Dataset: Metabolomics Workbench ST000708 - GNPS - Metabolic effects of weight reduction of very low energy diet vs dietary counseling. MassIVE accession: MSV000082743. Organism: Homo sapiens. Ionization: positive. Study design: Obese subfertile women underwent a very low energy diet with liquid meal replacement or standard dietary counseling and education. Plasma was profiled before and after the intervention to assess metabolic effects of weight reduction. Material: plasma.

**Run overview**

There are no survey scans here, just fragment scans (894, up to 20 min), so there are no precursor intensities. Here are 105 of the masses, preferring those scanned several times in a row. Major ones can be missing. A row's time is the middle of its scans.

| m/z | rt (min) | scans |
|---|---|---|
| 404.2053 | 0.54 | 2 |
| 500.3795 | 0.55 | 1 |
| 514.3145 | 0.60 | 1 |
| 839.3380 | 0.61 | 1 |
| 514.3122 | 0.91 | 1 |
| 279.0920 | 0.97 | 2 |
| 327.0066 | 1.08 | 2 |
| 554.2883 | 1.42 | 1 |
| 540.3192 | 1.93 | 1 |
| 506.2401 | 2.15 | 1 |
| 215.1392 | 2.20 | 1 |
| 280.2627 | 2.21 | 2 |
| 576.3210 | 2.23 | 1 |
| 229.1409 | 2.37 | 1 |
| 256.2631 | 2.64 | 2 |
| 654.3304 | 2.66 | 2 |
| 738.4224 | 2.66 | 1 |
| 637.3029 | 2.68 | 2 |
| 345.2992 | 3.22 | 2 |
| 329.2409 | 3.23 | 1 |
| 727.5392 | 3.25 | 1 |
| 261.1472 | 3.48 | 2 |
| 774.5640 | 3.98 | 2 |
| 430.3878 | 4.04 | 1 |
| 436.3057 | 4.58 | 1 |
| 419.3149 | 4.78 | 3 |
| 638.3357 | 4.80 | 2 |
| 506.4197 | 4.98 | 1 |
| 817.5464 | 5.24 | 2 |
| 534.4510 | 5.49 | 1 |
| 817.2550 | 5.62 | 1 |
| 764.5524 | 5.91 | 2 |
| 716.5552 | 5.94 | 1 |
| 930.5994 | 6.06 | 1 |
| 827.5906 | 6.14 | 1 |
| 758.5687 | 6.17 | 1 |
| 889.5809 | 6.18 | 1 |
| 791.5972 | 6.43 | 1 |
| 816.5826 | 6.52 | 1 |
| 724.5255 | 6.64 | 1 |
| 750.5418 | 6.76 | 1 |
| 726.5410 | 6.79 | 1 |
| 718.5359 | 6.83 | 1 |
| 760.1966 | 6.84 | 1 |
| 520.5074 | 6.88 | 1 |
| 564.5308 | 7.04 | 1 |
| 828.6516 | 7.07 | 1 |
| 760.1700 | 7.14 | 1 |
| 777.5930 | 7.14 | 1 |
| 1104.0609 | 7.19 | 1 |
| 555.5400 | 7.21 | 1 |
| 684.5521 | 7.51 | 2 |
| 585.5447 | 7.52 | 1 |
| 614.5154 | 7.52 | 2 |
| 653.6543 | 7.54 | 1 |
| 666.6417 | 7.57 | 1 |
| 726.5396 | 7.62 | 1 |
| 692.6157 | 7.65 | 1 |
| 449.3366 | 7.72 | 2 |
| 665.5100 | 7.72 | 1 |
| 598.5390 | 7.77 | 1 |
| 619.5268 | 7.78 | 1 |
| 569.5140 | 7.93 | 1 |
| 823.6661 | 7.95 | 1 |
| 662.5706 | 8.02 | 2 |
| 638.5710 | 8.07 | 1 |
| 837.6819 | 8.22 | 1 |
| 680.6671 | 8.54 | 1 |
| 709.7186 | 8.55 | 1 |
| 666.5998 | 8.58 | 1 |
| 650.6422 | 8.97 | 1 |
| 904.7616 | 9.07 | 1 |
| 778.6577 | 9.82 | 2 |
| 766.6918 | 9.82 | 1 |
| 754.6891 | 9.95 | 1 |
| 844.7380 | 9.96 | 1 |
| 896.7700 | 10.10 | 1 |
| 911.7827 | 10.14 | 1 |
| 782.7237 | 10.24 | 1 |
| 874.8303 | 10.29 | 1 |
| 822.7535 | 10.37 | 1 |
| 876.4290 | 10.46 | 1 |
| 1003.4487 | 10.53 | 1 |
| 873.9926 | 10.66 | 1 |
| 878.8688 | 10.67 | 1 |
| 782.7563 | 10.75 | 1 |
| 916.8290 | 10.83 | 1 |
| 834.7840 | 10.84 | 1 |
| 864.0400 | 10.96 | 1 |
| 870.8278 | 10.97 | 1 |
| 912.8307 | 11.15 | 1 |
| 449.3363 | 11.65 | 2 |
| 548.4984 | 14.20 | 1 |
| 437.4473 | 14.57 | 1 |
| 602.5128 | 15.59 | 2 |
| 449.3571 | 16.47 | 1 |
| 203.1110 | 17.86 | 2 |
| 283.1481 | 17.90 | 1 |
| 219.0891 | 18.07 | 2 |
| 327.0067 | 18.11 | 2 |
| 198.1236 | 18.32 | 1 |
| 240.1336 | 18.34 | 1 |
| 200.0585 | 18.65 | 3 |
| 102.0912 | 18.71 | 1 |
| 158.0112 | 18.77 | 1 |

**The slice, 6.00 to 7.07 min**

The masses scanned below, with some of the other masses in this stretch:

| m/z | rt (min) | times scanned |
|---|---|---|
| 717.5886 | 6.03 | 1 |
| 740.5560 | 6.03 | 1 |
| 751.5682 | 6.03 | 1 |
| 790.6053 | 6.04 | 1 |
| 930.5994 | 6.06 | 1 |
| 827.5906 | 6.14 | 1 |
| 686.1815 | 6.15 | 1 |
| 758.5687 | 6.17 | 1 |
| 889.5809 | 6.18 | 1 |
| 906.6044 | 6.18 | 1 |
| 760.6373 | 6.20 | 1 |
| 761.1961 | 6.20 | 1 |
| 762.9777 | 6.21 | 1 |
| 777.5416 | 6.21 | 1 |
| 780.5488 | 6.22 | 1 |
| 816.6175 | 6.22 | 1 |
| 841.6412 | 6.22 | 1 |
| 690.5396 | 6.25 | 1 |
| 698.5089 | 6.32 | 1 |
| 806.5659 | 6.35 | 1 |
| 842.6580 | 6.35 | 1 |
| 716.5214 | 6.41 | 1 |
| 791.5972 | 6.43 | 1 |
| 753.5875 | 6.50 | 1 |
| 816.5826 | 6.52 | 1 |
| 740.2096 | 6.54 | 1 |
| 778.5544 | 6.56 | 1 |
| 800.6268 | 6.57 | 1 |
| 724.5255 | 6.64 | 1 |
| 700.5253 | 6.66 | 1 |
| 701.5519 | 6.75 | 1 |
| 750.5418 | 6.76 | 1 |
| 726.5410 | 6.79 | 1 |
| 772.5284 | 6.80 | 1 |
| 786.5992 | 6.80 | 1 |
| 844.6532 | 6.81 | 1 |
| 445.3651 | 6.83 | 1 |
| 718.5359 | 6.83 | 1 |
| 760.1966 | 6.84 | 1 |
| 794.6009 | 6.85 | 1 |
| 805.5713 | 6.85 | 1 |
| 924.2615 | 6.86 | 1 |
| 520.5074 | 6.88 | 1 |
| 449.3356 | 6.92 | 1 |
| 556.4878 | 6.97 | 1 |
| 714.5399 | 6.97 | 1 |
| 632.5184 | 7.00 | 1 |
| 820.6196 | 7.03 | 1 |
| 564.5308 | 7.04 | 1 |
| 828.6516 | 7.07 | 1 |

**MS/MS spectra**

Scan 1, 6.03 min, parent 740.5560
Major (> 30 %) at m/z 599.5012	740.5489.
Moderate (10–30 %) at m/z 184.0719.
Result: Ranked ion formulas (unconfirmed): C42H79NO7P+, score 0.61. Top candidate: [M+H]+ of C42H78NO7P. Assuming C42H79NO7P+: assigned product ions: 599.5012 C39H67O4+, 184.0719 C5H15NO4P+.

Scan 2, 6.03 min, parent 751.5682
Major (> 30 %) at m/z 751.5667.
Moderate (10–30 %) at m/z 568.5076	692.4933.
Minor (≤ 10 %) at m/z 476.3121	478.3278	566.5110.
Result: Likely formula C41H81N2O6P ([M+Na]+, ion C41H81N2NaO6P+).
Annotated peaks: 692.4933: C38H72NNaO6P+ (C3H9N lost); 751.5667: precursor

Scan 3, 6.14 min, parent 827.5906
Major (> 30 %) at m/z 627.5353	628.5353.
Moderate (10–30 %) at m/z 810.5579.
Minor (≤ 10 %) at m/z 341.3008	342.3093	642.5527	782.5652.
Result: Likely the lipid PE 40:5;O (C45H80NO9P, [M+NH4]+).
Annotated peaks: 782.5652: C44H81NO8P+ (CH3NO lost); 810.5579: C45H81NO9P+ (NH3 lost)

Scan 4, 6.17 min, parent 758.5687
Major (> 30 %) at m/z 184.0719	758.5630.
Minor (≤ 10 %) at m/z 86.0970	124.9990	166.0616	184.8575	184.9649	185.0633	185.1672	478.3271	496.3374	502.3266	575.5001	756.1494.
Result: [M+H]+ of PC 34:2, C42H80NO8P (rule-based lipid annotation).
Annotated peaks: 86.0970: C5H12N+; 124.9990: C2H6O4P+; 184.0719: C5H15NO4P+; 496.3374: C24H51NO7P+; 502.3266: C26H49NO6P+; 575.5001: C37H67O4+; 758.5630: precursor

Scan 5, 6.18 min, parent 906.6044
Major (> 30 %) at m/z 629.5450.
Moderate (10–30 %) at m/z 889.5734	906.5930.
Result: A weak lead: PI 38:3, C47H85O13P, [M+NH4]+.
Annotated peaks: 889.5734: C47H86O13P+ (NH3 lost)

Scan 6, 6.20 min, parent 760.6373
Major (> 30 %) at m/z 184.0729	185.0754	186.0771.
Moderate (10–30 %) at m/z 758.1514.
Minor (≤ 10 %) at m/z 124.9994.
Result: [M+H]+ of SM 38:1;O2, C43H87N2O6P. The selected precursor is its M+1 isotope peak.

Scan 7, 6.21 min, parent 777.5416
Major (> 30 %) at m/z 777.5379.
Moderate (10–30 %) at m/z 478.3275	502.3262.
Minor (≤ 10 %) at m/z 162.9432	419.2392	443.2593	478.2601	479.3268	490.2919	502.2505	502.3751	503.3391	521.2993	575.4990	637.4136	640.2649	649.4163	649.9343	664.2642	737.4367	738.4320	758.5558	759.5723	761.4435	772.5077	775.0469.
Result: Best ion formula, uncertain: C40H78N2O10P+. A better scan would help confirm this.
Annotated peaks: 478.3275: C24H49NO6P+; 490.2919: C24H45NO7P+; 502.3262: C26H49NO6P+; 521.2993: C24H46N2O8P+; 637.4136: C31H62N2O9P+; 777.5379: precursor

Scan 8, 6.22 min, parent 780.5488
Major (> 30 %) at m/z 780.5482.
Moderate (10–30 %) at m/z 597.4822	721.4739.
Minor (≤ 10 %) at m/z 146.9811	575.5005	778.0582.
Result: Comes out with scan 4, and together they fit one molecule, C42H80NO8P, as [M+H]+ there and [M+Na]+ here. So this ion is probably C42H80NNaO8P+.
Annotated peaks: 146.9811: C2H5NaO4P+; 721.4739: C39H71NaO8P+ (C3H9N lost); 780.5482: precursor

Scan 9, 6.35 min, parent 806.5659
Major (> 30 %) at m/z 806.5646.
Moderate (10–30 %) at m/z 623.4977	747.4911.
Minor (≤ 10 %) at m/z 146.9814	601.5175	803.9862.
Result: Best ion formula, uncertain: C46H81NO8P+. Likely class: Glycerophospholipids.
Annotated peaks: 601.5175: C39H69O4+; 747.4911: C43H72O8P+ (C3H9N lost); 806.5646: precursor

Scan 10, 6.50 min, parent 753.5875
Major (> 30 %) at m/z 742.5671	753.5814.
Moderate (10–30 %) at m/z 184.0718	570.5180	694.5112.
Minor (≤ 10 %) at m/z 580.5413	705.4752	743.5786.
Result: Composition C41H83N2NaO6P+; not identified further.

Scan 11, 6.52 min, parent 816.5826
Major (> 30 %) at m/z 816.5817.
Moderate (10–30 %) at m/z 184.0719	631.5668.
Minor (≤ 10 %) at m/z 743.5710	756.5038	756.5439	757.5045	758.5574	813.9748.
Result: Best ion formula, uncertain: C48H83NO7P+. A better scan would help confirm this.
Annotated peaks: 184.0719: C5H15NO4P+; 743.5710: C46H80O5P+ (C2H3NO2 lost); 816.5817: precursor

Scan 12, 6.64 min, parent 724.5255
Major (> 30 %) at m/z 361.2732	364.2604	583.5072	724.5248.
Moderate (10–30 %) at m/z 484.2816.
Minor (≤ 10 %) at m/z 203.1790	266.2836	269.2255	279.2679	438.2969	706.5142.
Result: A weak lead: PE O-36:5, C41H74NO7P, [M+H]+.
Annotated peaks: 203.1790: C15H23+; 266.2836: C18H36N+; 269.2255: C20H29+; 279.2679: C19H35O+; 361.2732: C23H37O3+; 484.2816: C25H43NO6P+; 583.5072: C39H67O3+; 706.5142: C41H73NO6P+ (H2O lost); 724.5248: precursor

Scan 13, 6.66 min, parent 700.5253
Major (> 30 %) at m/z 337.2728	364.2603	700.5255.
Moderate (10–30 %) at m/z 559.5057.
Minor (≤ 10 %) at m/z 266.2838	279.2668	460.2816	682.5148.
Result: A weak lead: PE O-34:3, C39H74NO7P, [M+H]+.
Annotated peaks: 266.2838: C18H36N+; 279.2668: C19H35O+; 337.2728: C21H37O3+; 460.2816: C23H43NO6P+; 559.5057: C37H67O3+; 682.5148: C39H73NO6P+ (H2O lost); 700.5255: precursor

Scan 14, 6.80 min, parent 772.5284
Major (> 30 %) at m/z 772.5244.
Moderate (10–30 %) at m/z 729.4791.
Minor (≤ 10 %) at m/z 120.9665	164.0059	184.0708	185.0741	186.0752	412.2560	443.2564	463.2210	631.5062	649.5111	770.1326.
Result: Best ion formula, uncertain: C43H76NNaO7P+.
Annotated peaks: 412.2560: C20H40NNaO4P+; 729.4791: C41H71NaO7P+ (C2H5N lost); 772.5244: precursor

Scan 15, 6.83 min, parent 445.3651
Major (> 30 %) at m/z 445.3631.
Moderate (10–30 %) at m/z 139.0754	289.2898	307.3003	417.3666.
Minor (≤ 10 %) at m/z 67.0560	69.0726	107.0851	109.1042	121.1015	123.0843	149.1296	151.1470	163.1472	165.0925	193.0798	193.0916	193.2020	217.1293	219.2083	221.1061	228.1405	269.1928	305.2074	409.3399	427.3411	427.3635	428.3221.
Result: Composition C29H49O3+; not identified further. A better scan would help confirm this.

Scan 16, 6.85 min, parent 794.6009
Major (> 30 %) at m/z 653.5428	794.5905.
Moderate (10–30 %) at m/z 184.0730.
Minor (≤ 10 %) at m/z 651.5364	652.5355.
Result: Likely the lipid PC O-38:5 (C46H84NO7P, [M+H]+). A better scan would help confirm this.
Annotated peaks: 184.0730: C5H15NO4P+; 651.5364: C43H71O4+

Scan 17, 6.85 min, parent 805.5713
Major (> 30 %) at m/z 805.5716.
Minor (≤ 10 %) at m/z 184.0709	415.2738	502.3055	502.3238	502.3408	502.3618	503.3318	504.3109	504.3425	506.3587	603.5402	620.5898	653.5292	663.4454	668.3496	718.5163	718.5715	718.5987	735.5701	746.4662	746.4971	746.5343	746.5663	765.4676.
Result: Best ion formula, uncertain: C42H82N2O10P+.
Annotated peaks: 502.3618: C27H53NO5P+; 504.3425: C26H51NO6P+; 506.3587: C26H53NO6P+; 718.5715: C40H81NO7P+ (C2HNO3 lost); 746.4971: C39H73NO10P+ (C3H9N lost); 746.5343: C40H77NO9P+ (C2H5NO lost); 746.5663: C41H81NO8P+ (CHNO2 lost); 805.5716: precursor

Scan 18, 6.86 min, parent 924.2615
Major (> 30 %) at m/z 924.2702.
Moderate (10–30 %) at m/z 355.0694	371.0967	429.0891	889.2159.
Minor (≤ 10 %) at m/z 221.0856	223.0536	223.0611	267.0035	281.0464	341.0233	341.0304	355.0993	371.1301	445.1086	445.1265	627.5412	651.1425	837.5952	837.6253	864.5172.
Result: Reads as siloxane background ion. A better scan would help confirm this.

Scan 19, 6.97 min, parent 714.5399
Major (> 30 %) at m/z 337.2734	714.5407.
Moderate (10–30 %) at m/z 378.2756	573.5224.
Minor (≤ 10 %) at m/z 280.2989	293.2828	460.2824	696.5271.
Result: Best ion formula, uncertain: C40H77NO7P+.
Annotated peaks: 293.2828: C20H37O+; 337.2734: C21H37O3+; 460.2824: C23H43NO6P+; 573.5224: C38H69O3+; 714.5407: precursor

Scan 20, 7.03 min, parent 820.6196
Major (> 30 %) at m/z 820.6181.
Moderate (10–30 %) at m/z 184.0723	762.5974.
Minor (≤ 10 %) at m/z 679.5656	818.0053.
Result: Best ion formula, uncertain: C48H87NO7P+. A better scan would help confirm this.

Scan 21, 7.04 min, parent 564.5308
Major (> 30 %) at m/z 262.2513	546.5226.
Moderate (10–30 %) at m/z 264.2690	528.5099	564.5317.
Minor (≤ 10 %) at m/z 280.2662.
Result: A weak lead: Cer 36:2;O2, C36H69NO3, [M+H]+.
Annotated peaks: 262.2513: C18H32N+; 264.2690: C18H34N+; 528.5099: C36H66NO+ (2 H2O lost); 546.5226: C36H68NO2+ (H2O lost); 564.5317: precursor

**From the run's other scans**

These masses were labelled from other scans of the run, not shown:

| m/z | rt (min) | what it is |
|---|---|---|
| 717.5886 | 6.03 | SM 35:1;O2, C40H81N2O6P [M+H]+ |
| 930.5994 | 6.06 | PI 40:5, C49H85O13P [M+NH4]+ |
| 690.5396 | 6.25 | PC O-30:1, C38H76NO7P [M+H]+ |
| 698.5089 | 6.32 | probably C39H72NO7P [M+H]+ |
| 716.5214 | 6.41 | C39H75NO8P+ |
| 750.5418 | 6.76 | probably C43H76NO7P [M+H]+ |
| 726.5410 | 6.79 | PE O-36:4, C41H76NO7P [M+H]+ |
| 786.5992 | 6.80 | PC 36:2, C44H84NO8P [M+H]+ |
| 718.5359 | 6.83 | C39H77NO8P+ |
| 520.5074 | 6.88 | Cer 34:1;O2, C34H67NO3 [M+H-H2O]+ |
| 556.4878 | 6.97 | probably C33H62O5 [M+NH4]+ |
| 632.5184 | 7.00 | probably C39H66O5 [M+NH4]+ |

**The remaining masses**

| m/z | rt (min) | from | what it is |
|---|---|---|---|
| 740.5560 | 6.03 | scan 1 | not assigned |
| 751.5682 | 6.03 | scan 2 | probably C41H81N2O6P [M+Na]+ |
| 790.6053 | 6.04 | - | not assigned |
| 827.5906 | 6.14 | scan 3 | likely PE 40:5;O, C45H80NO9P [M+NH4]+ |
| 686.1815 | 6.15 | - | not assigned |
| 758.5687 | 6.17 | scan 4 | PC 34:2, C42H80NO8P [M+H]+ |
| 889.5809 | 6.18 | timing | probably [M+H]+ of the molecule that gives 906.6044 (tentatively PI 38:3) |
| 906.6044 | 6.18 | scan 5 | tentatively PI 38:3, C47H85O13P [M+NH4]+ |
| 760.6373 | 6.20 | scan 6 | perhaps an isotope peak of C43H88N2O6P+ |
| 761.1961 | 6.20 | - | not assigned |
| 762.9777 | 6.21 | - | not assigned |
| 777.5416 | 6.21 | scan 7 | tentatively C40H78N2O10P+ |
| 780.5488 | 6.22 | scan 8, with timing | probably [M+Na]+ of the molecule that gives 758.5687 (PC 34:2) |
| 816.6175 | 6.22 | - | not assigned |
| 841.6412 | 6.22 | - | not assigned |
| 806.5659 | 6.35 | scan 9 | tentatively C46H81NO8P+ |
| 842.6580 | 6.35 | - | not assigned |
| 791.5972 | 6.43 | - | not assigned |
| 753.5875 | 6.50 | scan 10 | probably C41H83N2NaO6P+ |
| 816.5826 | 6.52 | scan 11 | tentatively C48H83NO7P+ |
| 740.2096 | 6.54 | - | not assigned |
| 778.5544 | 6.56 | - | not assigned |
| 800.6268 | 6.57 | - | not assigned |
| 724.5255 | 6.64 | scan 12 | tentatively PE O-36:5, C41H74NO7P [M+H]+ |
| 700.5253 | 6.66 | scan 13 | tentatively PE O-34:3, C39H74NO7P [M+H]+ |
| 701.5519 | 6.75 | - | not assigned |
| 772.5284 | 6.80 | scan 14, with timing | probably [M+Na]+ of the molecule that gives 750.5418 (C43H76NO7P) |
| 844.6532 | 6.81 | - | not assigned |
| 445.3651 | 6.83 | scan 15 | probably C29H49O3+ |
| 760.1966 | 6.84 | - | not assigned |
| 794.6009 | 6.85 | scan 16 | likely PC O-38:5, C46H84NO7P [M+H]+ |
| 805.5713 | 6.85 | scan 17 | tentatively C42H82N2O10P+ |
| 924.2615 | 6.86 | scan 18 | probably a siloxane background ion |
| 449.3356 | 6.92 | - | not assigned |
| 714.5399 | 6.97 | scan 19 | tentatively C40H77NO7P+ |
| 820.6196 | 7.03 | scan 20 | tentatively C48H87NO7P+ |
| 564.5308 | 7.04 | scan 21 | tentatively Cer 36:2;O2, C36H69NO3 [M+H]+ |
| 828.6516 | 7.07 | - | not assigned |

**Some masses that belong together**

- At 6.17 min, 2 masses probably come from one molecule, PC 34:2 (C42H80NO8P): 758.5687 [M+H]+ and 780.5488 [M+Na]+.
- At 6.18 min, 2 masses probably come from one molecule, tentatively PI 38:3 (C47H85O13P): 906.6044 [M+NH4]+ and 889.5809 [M+H]+.
- At 6.76 min, 2 masses probably come from one molecule, C43H76NO7P: 750.5418 [M+H]+ and 772.5284 [M+Na]+.